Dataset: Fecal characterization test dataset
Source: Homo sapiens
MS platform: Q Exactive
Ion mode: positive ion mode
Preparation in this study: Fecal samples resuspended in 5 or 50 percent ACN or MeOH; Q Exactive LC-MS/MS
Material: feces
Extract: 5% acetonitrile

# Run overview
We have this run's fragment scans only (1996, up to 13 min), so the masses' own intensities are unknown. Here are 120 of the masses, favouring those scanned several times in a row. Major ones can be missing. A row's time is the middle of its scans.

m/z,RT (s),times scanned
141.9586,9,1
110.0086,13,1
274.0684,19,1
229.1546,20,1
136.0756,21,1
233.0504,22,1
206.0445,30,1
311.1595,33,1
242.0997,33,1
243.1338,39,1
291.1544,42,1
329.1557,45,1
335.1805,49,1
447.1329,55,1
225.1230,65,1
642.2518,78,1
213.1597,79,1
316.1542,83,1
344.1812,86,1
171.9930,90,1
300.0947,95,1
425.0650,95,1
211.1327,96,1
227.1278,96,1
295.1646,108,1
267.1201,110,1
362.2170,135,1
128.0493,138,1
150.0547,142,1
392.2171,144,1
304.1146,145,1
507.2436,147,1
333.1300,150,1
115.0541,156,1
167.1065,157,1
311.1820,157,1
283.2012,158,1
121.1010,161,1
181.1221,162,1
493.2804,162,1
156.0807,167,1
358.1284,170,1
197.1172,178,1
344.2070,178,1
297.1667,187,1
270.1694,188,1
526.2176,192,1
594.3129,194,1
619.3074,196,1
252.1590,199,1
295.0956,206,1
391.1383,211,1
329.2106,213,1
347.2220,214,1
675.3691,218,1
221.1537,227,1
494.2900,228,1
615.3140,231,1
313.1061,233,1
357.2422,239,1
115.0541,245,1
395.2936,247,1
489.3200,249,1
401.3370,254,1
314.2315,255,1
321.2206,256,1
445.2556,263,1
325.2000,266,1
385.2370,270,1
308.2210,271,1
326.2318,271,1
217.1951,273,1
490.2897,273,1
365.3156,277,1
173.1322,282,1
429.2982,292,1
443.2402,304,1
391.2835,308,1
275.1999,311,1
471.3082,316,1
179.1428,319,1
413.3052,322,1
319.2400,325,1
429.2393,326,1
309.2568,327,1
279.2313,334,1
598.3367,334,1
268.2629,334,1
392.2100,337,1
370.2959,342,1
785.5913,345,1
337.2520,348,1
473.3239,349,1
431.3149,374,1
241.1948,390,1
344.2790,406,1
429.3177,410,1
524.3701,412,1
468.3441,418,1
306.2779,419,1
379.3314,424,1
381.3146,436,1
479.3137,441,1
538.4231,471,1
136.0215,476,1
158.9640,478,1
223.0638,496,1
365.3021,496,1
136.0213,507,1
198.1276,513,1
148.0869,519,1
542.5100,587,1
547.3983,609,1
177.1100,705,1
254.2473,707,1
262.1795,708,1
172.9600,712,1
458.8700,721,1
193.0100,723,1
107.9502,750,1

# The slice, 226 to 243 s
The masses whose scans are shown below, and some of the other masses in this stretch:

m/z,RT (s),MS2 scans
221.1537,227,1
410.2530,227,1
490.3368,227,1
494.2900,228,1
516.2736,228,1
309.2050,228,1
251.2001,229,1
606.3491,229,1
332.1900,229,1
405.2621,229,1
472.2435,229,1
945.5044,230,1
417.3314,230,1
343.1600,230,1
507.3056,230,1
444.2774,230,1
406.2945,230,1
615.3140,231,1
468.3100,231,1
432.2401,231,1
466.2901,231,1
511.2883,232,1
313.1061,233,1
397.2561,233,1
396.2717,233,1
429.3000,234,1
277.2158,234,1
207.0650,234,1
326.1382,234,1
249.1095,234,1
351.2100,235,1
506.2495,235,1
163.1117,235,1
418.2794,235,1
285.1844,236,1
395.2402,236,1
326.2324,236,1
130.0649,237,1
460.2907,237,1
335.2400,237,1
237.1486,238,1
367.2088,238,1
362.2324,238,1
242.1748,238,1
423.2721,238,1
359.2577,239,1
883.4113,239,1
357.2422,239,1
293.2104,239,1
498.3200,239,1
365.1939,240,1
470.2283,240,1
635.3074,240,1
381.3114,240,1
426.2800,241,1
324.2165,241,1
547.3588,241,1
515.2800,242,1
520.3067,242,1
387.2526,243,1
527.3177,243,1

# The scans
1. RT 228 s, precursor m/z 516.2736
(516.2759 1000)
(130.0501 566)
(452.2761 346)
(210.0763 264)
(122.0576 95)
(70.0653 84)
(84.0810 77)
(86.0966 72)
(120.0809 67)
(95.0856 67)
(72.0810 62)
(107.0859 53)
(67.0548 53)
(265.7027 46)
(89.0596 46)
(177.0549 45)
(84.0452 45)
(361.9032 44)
Fragments with one fitting formula: 130.0501 C5H8NO3+, 120.0809 C8H10N+, 107.0859 C8H11+, 95.0856 C7H11+, 89.0596 C4H9O2+, 86.0966 C5H12N+, 84.0810 C5H10N+, 72.0810 C4H10N+, 70.0653 C4H8N+, 67.0548 C5H7+. Tentative formulas, best first: C24H42N3O7S+ 0.26.

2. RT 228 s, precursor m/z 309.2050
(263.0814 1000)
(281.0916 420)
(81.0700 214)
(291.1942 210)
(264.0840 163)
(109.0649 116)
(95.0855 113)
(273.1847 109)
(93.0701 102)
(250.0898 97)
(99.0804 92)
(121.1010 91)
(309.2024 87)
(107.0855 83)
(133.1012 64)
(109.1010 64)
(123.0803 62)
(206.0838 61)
Ion formula C18H29O4+; adduct and structure open.

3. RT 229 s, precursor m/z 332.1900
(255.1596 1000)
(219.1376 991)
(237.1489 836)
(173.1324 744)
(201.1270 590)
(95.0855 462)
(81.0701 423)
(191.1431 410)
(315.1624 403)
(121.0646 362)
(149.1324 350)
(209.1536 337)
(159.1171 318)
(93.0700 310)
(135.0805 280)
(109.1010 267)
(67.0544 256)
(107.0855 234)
Ion formula C16H30NO4S+; adduct and structure open.
Peak formulas, by exact mass: 67.0544: C5H7+; 81.0701: C6H9+; 93.0700: C7H9+; 95.0855: C7H11+; 107.0855: C8H11+; 109.1010: C8H13+; 121.0646: C8H9O+; 135.0805: C9H11O+; 149.1324: C11H17+; 159.1171: C12H15+; 173.1324: C13H17+; 191.1431: C13H19O+; 201.1270: C14H17O+; 209.1536: C13H21O2+; 219.1376: C14H19O2+; 237.1489: C14H21O3+; 255.1596: C14H23O4+; 315.1624: C16H27O4S+

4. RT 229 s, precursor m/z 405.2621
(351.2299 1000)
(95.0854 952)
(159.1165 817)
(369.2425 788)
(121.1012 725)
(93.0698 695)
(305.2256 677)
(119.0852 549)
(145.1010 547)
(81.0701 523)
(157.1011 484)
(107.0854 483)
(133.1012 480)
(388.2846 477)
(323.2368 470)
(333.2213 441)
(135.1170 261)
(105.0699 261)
Neutral losses: 2 H2O to 369.2425, 3 H2O to 351.2299. Fragments with one fitting formula: 159.1165 C12H15+, 157.1011 C12H13+, 145.1010 C11H13+, 135.1170 C10H15+, 133.1012 C10H13+, 121.1012 C9H13+, 119.0852 C9H11+, 107.0854 C8H11+, 105.0699 C8H9+, 95.0854 C7H11+, 93.0698 C7H9+, 81.0701 C6H9+.

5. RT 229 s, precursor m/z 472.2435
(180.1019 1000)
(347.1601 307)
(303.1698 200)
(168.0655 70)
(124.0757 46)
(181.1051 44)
Fragments with one fitting formula: 168.0655 C8H10NO3+. Tentative formulas, best first: C25H34N3O6+ 0.40.

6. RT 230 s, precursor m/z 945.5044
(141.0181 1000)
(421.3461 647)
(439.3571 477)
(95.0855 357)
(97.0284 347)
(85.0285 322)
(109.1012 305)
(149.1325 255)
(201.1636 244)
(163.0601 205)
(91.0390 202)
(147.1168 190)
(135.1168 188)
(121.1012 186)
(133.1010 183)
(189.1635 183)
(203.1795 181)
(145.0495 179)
Likely formula C47H76O19 ([M+H]+, ion C47H77O19+).
Possible structures for C47H76O19 [M+H]+ (probability): 0.15 Kudzusaponin SA2, CC1(C)CC2C3=CCC4C5(C)CCC(OC6OC(C(=O)O)C(O)C(O)C6OC6OC(CO)C(O)C(O)C6O)C(C)(CO)C5CCC4(C)C3(C)CCC2(C)C(OC2OCC(O)C(O)C2O)C1O; 0.85 something else
Peak formulas, by exact mass: 85.0285: C4H5O2+; 91.0390: C3H7O3+; 95.0855: C7H11+; 97.0284: C5H5O2+; 109.1012: C8H13+; 121.1012: C9H13+; 133.1010: C10H13+; 135.1168: C10H15+; 141.0181: C6H5O4+; 145.0495: C6H9O4+; 147.1168: C11H15+; 149.1325: C11H17+; 163.0601: C6H11O5+; 189.1635: C14H21+; 201.1636: C15H21+; 203.1795: C15H23+; 421.3461: C30H45O+; 439.3571: C30H47O2+

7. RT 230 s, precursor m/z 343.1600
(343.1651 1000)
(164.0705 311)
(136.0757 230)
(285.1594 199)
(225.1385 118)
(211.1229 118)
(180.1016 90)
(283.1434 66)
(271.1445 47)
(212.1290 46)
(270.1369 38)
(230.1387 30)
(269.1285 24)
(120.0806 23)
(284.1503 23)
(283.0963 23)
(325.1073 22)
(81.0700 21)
Fragments with one fitting formula: 136.0757 C8H10NO+, 120.0806 C8H10N+, 81.0700 C6H9+. Possible markers: 136.0757 (tyrosine immonium).

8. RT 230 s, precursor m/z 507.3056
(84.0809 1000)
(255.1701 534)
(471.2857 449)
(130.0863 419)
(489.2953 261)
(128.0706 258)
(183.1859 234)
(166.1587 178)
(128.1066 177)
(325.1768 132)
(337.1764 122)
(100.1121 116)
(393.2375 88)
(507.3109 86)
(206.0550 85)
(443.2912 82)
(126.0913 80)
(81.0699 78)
Level 4: C27H42N2O7 | [M+H]+.
Peak formulas, by exact mass: 81.0699: C6H9+; 84.0809: C5H10N+; 100.1121: C6H14N+; 126.0913: C7H12NO+; 128.0706: C6H10NO2+; 128.1066: C7H14NO+; 130.0863: C6H12NO2+; 166.1587: C11H20N+; 183.1859: C11H23N2+; 255.1701: C13H23N2O3+; 325.1768: C16H25N2O5+; 337.1764: C17H25N2O5+; 393.2375: C21H33N2O5+; 443.2912: C26H39N2O4+; 471.2857: C27H39N2O5+; 489.2953: C27H41N2O6+; 507.3109: C27H43N2O7+ precursor

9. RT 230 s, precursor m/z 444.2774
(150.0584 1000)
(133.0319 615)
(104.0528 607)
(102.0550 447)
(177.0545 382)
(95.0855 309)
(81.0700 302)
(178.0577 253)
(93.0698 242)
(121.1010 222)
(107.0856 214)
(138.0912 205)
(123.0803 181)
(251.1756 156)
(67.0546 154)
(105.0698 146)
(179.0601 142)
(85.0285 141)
Tentative formulas, best first: C23H42NO5S+ 0.59. Assuming C23H42NO5S+: assigned ions: 177.0545 C10H9O3+, 150.0584 C5H12NO2S+, 138.0912 C8H12NO+, 133.0319 C5H9O2S+, 123.0803 C8H11O+, 121.1010 C9H13+, 107.0856 C8H11+, 105.0698 C8H9+, 104.0528 C4H10NS+, 102.0550 C4H8NO2+, 95.0855 C7H11+, 93.0698 C7H9+, 85.0285 C4H5O2+, 81.0700 C6H9+, 67.0546 C5H7+.

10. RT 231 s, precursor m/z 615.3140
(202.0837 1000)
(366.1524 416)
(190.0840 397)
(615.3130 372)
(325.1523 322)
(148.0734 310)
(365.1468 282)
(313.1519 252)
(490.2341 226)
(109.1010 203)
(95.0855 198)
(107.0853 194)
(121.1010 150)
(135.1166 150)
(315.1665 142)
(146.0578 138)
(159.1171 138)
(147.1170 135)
Likely formula C33H44N4O6 ([M+Na]+, ion C33H44N4NaO6+).
Possible structures for C33H44N4O6 [M+Na]+ (probability): 0.43 Urobilinogen, CCC1=C(C)C(Cc2[nH]c(Cc3[nH]c(CC4NC(=O)C(C)=C4CC)c(C)c3CCC(=O)O)c(CCC(=O)O)c2C)NC1=O; 0.06 CCC1=C(C)C(Cc2[nH]c(Cc3[nH]c(CC4NC(=O)C(CC)=C4C)c(C)c3CCC(=O)O)c(CCC(=O)O)c2C)NC1=O; 0.04 CCC=C(C)C(Cc1[nH]c(C=C2N=C(CC3NC(=O)C(C)=C3CC)C(C)=C2CCC(=O)O)c(CCC(=O)O)c1C)NC=O; 0.47 something else
Peak formulas, by exact mass: 95.0855: C7H11+; 107.0853: C8H11+; 109.1010: C8H13+; 121.1010: C9H13+; 135.1166: C10H15+; 146.0578: C7H9NNaO+; 147.1170: C11H15+; 148.0734: C7H11NNaO+; 159.1171: C12H15+; 190.0840: C9H13NNaO2+; 202.0837: C10H13NNaO2+; 325.1523: C17H22N2NaO3+; 615.3130: C33H44N4NaO6+ precursor

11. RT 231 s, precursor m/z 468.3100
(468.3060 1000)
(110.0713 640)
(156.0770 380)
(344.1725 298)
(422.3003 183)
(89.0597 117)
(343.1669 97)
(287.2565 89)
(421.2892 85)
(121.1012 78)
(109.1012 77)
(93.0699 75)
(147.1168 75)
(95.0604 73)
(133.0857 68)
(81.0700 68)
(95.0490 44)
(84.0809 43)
Fragments with one fitting formula: 147.1168 C11H15+, 133.0857 C6H13O3+, 121.1012 C9H13+, 110.0713 C5H8N3+, 109.1012 C8H13+, 95.0604 C5H7N2+, 95.0490 C6H7O+, 93.0699 C7H9+, 89.0597 C4H9O2+, 84.0809 C5H10N+, 81.0700 C6H9+. Possible markers: 110.0713 (histidine immonium), 89.0597 (polyethylene glycol unit).

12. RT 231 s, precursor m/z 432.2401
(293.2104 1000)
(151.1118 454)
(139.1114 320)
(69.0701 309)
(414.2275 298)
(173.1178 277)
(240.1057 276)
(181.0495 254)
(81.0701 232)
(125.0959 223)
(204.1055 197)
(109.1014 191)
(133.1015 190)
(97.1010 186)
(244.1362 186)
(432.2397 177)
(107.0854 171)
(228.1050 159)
Tentative formulas, best first: C21H38NO6S+ 0.87. Top candidate: [M+H]+ of C21H37NO6S. Assuming C21H38NO6S+: assigned ions: 293.2104 C18H29O3+, 244.1362 C12H22NO2S+, 240.1057 C12H18NO2S+, 228.1050 C11H18NO2S+, 204.1055 C9H18NO2S+, 181.0495 C9H9O4+, 173.1178 C9H17O3+, 151.1118 C10H15O+, 139.1114 C9H15O+, 133.1015 C10H13+, 125.0959 C8H13O+, 109.1014 C8H13+, 107.0854 C8H11+, 97.1010 C7H13+, 81.0701 C6H9+, 69.0701 C5H9+.

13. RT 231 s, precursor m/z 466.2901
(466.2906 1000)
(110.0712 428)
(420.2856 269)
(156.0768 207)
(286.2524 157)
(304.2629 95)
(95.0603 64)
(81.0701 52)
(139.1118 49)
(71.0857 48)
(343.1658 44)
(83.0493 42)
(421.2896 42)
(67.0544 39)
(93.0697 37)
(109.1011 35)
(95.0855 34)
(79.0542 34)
Ion formula probably C24H40N3O6+.
Peak formulas, by exact mass: 67.0544: C5H7+; 71.0857: C5H11+; 79.0542: C6H7+; 81.0701: C6H9+; 83.0493: C5H7O+; 93.0697: C7H9+; 95.0603: C5H7N2+; 95.0855: C7H11+; 109.1011: C8H13+; 110.0712: C5H8N3+; 139.1118: C9H15O+; 156.0768: C6H10N3O2+; 286.2524: C20H32N+; 304.2629: C20H34NO+; 420.2856: C23H38N3O4+; 466.2906: C24H40N3O6+ precursor

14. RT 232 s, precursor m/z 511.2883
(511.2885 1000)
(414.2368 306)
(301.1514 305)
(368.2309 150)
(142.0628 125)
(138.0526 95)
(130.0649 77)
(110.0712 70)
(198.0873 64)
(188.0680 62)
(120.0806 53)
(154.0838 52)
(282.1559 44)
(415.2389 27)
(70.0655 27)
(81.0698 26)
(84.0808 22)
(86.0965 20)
Likely formula C26H40N4O5 ([M+Na]+, ion C26H40N4NaO5+). Likely class: Polypeptides.
Peak formulas, by exact mass: 70.0655: C4H8N+; 81.0698: C6H9+; 84.0808: C5H10N+; 86.0965: C5H12N+; 110.0712: C5H8N3+; 120.0806: C8H10N+; 130.0649: C9H8N+; 138.0526: C5H9NNaO2+; 142.0628: C8H9NNa+; 154.0838: C6H13NNaO2+; 188.0680: C9H11NNaO2+; 198.0873: C8H12N3O3+; 368.2309: C20H31N3NaO2+; 511.2885: C26H40N4NaO5+ precursor

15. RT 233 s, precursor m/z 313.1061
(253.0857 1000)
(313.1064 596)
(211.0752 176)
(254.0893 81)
Ion formula probably C18H17O5+.
Possible structures for C18H16O5 [M+H]+ (probability): 0.26 Combretastatin D-1, O=C1CCc2ccc(O)c(c2)Oc2ccc(cc2)C2OC2CO1; 0.04 O=C1CCc2ccc(O)c(c2)Oc2cccc(c2)C2OC2CO1; 0.70 something else
Peak formulas, by exact mass: 211.0752: C14H11O2+; 253.0857: C16H13O3+; 313.1064: C18H17O5+ precursor

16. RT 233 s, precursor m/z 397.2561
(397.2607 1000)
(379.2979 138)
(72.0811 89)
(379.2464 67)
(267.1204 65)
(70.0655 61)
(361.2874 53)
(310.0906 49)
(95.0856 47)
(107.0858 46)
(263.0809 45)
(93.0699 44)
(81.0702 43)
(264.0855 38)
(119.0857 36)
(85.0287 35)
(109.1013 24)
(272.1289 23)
Neutral losses: H2O to 379.2464. Fragments with one fitting formula: 119.0857 C9H11+, 109.1013 C8H13+, 107.0858 C8H11+, 95.0856 C7H11+, 93.0699 C7H9+, 85.0287 C4H5O2+, 81.0702 C6H9+, 72.0811 C4H10N+, 70.0655 C4H8N+. Possible markers: 70.0655 (proline immonium).

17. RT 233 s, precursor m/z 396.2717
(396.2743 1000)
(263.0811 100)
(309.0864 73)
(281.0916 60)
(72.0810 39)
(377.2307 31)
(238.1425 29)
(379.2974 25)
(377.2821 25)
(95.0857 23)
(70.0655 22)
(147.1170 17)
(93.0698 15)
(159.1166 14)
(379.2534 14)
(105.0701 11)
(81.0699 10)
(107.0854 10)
Ion formula probably C22H38NO5+. A better scan would help confirm this.

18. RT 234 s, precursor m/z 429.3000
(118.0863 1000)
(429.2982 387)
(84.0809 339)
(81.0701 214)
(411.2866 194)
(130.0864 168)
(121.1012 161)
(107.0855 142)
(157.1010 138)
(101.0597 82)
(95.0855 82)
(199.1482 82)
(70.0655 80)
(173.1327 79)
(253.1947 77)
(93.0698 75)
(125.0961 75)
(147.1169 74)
Fragments with one fitting formula: 173.1327 C13H17+, 157.1010 C12H13+, 147.1169 C11H15+, 130.0864 C6H12NO2+, 125.0961 C8H13O+, 121.1012 C9H13+, 118.0863 C5H12NO2+, 107.0855 C8H11+, 101.0597 C5H9O2+, 95.0855 C7H11+, 93.0698 C7H9+, 84.0809 C5H10N+, 81.0701 C6H9+, 70.0655 C4H8N+. Possible markers: 84.0809 (lysine or pipecolate immonium).

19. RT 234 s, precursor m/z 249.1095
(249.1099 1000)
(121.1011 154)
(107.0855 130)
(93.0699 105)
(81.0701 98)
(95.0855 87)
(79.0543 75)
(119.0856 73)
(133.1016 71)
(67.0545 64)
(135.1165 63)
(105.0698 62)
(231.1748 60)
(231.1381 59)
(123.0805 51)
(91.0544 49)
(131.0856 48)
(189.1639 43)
Likely formula C12H18O4 ([M+Na]+, ion C12H18NaO4+).
Peak formulas, by exact mass: 67.0545: C5H7+; 79.0543: C6H7+; 81.0701: C6H9+; 91.0544: C7H7+; 93.0699: C7H9+; 95.0855: C7H11+; 105.0698: C8H9+; 107.0855: C8H11+; 119.0856: C9H11+; 121.1011: C9H13+; 123.0805: C8H11O+; 131.0856: C10H11+; 133.1016: C10H13+; 135.1165: C10H15+; 249.1099: C12H18NaO4+ precursor

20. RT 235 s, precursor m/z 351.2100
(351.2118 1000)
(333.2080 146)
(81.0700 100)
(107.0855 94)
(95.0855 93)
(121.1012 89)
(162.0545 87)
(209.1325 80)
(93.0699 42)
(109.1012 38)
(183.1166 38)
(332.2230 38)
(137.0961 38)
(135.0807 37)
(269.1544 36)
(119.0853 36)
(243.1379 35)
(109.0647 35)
Fragments with one fitting formula: 137.0961 C9H13O+, 135.0807 C9H11O+, 121.1012 C9H13+, 119.0853 C9H11+, 109.1012 C8H13+, 109.0647 C7H9O+, 107.0855 C8H11+, 95.0855 C7H11+, 93.0699 C7H9+, 81.0700 C6H9+.

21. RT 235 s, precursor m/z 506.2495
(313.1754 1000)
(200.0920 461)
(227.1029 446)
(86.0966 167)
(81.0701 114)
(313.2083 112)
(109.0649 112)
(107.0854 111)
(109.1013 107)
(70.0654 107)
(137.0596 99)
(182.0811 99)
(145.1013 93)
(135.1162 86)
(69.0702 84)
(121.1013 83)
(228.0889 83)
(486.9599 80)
Fragments with one fitting formula: 145.1013 C11H13+, 135.1162 C10H15+, 121.1013 C9H13+, 109.1013 C8H13+, 109.0649 C7H9O+, 107.0854 C8H11+, 86.0966 C5H12N+, 81.0701 C6H9+, 70.0654 C4H8N+, 69.0702 C5H9+. Possible markers: 86.0966 (leucine or isoleucine immonium). Tentative formulas, best first: C25H36N3O8+ 0.26.

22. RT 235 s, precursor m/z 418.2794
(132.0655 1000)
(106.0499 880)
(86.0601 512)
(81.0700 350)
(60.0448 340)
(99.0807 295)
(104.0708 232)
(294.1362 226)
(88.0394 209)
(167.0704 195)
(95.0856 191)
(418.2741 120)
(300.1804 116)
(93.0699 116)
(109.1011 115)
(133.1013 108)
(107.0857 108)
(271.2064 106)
Ion formula probably C21H40NO7+. This ion alone may not settle the call.
Peak formulas, by exact mass: 60.0448: C2H6NO+; 81.0700: C6H9+; 86.0601: C4H8NO+; 88.0394: C3H6NO2+; 93.0699: C7H9+; 95.0856: C7H11+; 99.0807: C6H11O+; 104.0708: C4H10NO2+; 106.0499: C3H8NO3+; 107.0857: C8H11+; 109.1011: C8H13+; 132.0655: C5H10NO3+; 133.1013: C10H13+; 167.0704: C9H11O3+; 271.2064: C19H27O+; 300.1804: C15H26NO5+

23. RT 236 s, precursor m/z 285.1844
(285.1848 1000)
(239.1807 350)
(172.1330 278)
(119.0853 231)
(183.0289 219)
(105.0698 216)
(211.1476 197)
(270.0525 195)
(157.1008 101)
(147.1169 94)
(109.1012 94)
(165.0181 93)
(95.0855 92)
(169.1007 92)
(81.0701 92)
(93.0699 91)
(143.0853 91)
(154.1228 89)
Fragments with one fitting formula: 169.1007 C13H13+, 157.1008 C12H13+, 147.1169 C11H15+, 143.0853 C11H11+, 119.0853 C9H11+, 109.1012 C8H13+, 105.0698 C8H9+, 95.0855 C7H11+, 93.0699 C7H9+, 81.0701 C6H9+.

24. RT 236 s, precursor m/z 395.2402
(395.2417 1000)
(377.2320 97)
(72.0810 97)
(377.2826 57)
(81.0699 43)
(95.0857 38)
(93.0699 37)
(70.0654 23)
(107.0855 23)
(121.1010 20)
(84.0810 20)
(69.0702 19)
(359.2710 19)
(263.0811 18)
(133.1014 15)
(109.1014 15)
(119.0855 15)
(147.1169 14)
Fragments with one fitting formula: 147.1169 C11H15+, 133.1014 C10H13+, 121.1010 C9H13+, 119.0855 C9H11+, 109.1014 C8H13+, 107.0855 C8H11+, 95.0857 C7H11+, 93.0699 C7H9+, 84.0810 C5H10N+, 81.0699 C6H9+, 72.0810 C4H10N+, 70.0654 C4H8N+, 69.0702 C5H9+. Possible markers: 84.0810 (lysine or pipecolate immonium), 70.0654 (proline immonium).

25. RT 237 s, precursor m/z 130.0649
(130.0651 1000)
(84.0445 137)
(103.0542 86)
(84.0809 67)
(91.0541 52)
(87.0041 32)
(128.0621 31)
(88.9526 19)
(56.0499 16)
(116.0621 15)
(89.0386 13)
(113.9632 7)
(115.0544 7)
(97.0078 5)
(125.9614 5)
Ion formula probably C9H8N+.

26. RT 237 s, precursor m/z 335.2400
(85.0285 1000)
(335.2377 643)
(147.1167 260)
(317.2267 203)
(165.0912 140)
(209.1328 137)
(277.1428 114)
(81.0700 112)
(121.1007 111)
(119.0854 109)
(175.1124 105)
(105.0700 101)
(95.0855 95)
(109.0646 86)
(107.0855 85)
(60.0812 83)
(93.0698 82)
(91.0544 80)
Fragments with one fitting formula: 147.1167 C11H15+, 121.1007 C9H13+, 119.0854 C9H11+, 109.0646 C7H9O+, 107.0855 C8H11+, 105.0700 C8H9+, 95.0855 C7H11+, 93.0698 C7H9+, 91.0544 C7H7+, 85.0285 C4H5O2+, 81.0700 C6H9+, 60.0812 C3H10N+. Possible markers: 85.0285 (the acylcarnitine marker).

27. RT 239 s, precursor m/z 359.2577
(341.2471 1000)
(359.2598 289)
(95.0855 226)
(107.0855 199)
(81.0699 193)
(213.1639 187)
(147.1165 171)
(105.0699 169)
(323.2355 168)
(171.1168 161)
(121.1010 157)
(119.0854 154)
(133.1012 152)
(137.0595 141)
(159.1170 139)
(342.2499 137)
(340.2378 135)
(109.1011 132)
Likely formula C23H38O5 ([M+H-2H2O]+, ion C23H35O3+).
Possible structures for C23H38O5 [M+H-2H2O]+ (probability): 0.09 Norcholic acid, CC(CC(=O)O)C1CCC2C3C(O)CC4CC(O)CCC4(C)C3CC(O)C12C; 0.04 Noravicholic acid, CC(CC(=O)O)C1C(O)CC2C3C(O)CC4CC(O)CCC4(C)C3CCC21C; 0.87 something else
Peak formulas, by exact mass: 81.0699: C6H9+; 95.0855: C7H11+; 105.0699: C8H9+; 107.0855: C8H11+; 109.1011: C8H13+; 119.0854: C9H11+; 121.1010: C9H13+; 133.1012: C10H13+; 137.0595: C8H9O2+; 147.1165: C11H15+; 159.1170: C12H15+; 171.1168: C13H15+; 213.1639: C16H21+; 323.2355: C23H31O+; 341.2471: C23H33O2+; 359.2598: C23H35O3+ precursor

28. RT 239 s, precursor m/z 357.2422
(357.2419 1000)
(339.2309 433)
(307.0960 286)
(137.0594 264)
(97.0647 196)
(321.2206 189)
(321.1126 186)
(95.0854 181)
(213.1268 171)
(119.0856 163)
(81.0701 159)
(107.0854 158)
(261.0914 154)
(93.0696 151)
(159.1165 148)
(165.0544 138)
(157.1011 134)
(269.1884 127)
Ion formula C23H33O3+; adduct and structure open.
Possible structures (probability): 0.11 Digitoxigenin, CC12CCC(O)CC1CCC1C2CCC2(C)C(C3=CC(=O)OC3)CCC12O as [M+H-H2O]+; 0.10 beta-Anhydroepidigitoxigenin, CC12CCC3C(CCC4CC(O)CCC43C)C1=CCC2C1=CC(=O)OC1 as [M+H]+; 0.09 Rostafuroxin, CC12CCC(O)CC1CCC1C2CCC2(C)C(O)(c3ccoc3)CCC12O as [M+H-H2O]+; 0.08 CC12CCC(O)CC1CCC1C2CCC2(C)C(c3ccoc3)CC3OC312 as [M+H]+; 0.03 C=C1CCC2(CCC3C4CC(O)C5=CC(=O)CCC5(C)C4CCC32C)O1 as [M+H]+; 0.59 something else
Peak formulas, by exact mass: 81.0701: C6H9+; 93.0696: C7H9+; 95.0854: C7H11+; 97.0647: C6H9O+; 107.0854: C8H11+; 119.0856: C9H11+; 137.0594: C8H9O2+; 157.1011: C12H13+; 159.1165: C12H15+; 165.0544: C9H9O3+; 213.1268: C15H17O+; 321.2206: C23H29O+; 339.2309: C23H31O2+; 357.2419: C23H33O3+ precursor

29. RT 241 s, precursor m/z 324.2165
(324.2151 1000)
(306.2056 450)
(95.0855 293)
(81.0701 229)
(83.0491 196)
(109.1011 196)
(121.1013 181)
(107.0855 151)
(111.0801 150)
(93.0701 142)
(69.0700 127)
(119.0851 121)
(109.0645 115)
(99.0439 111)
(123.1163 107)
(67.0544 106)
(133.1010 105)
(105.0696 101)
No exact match. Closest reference: 1-methyl-4-(6-methylhept-5-en-2-yl)-2,3-dioxabicyclo[2.2.2]oct-5-ene, CC(C)=CCCC(C)C12C=CC(C)(CC1)OO2 ([M+H]+ 237.1849), shifted by +87.0320 (+C3H5NO2). Likely C18H29NO4, observed as [M+H]+. Treat the relationship as a lead only.
Peak formulas, by exact mass: 67.0544: C5H7+; 69.0700: C5H9+; 81.0701: C6H9+; 93.0701: C7H9+; 95.0855: C7H11+; 105.0696: C8H9+; 107.0855: C8H11+; 109.1011: C8H13+; 111.0801: C7H11O+; 119.0851: C9H11+; 121.1013: C9H13+; 123.1163: C9H15+; 133.1010: C10H13+; 306.2056: C18H28NO3+; 324.2151: C18H30NO4+ precursor

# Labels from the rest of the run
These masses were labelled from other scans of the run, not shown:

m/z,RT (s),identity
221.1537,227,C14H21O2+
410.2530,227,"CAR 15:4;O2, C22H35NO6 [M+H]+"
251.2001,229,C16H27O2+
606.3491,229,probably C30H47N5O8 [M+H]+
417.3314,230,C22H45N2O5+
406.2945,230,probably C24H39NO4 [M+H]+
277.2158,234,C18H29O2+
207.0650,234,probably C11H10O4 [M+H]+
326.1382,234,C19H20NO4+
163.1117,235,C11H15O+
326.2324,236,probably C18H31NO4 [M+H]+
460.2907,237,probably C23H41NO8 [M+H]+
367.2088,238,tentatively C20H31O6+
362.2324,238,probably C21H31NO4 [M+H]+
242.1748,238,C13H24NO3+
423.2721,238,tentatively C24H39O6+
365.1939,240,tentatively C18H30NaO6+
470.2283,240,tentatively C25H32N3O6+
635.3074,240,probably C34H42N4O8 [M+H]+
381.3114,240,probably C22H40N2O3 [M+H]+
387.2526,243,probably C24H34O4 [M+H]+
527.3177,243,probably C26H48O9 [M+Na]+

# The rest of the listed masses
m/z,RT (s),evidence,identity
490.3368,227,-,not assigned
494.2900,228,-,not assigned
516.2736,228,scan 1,not assigned
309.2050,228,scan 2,probably C18H29O4+
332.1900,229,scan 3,C16H30NO4S+
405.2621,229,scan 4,not assigned
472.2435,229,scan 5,not assigned
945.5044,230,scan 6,probably C47H76O19 [M+H]+
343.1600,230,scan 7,not assigned
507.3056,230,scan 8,probably C27H42N2O7 [M+H]+
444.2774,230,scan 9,not assigned
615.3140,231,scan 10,probably C33H44N4O6 [M+Na]+
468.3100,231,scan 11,not assigned
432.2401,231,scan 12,not assigned
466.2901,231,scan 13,tentatively C24H40N3O6+
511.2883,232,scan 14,probably C26H40N4O5 [M+Na]+
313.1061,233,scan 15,tentatively C18H17O5+
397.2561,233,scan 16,not assigned
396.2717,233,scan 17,tentatively C22H38NO5+
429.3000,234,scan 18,not assigned
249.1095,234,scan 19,probably C12H18O4 [M+Na]+
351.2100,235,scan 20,not assigned
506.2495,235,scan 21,not assigned
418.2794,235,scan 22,tentatively C21H40NO7+
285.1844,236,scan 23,not assigned
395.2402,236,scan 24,not assigned
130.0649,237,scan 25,tentatively C9H8N+
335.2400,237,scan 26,not assigned
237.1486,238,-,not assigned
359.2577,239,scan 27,probably C23H38O5 [M+H-2H2O]+
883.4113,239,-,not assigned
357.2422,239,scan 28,C23H33O3+
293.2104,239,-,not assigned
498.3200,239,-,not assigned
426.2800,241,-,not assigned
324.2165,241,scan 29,probably C18H29NO4 [M+H]+
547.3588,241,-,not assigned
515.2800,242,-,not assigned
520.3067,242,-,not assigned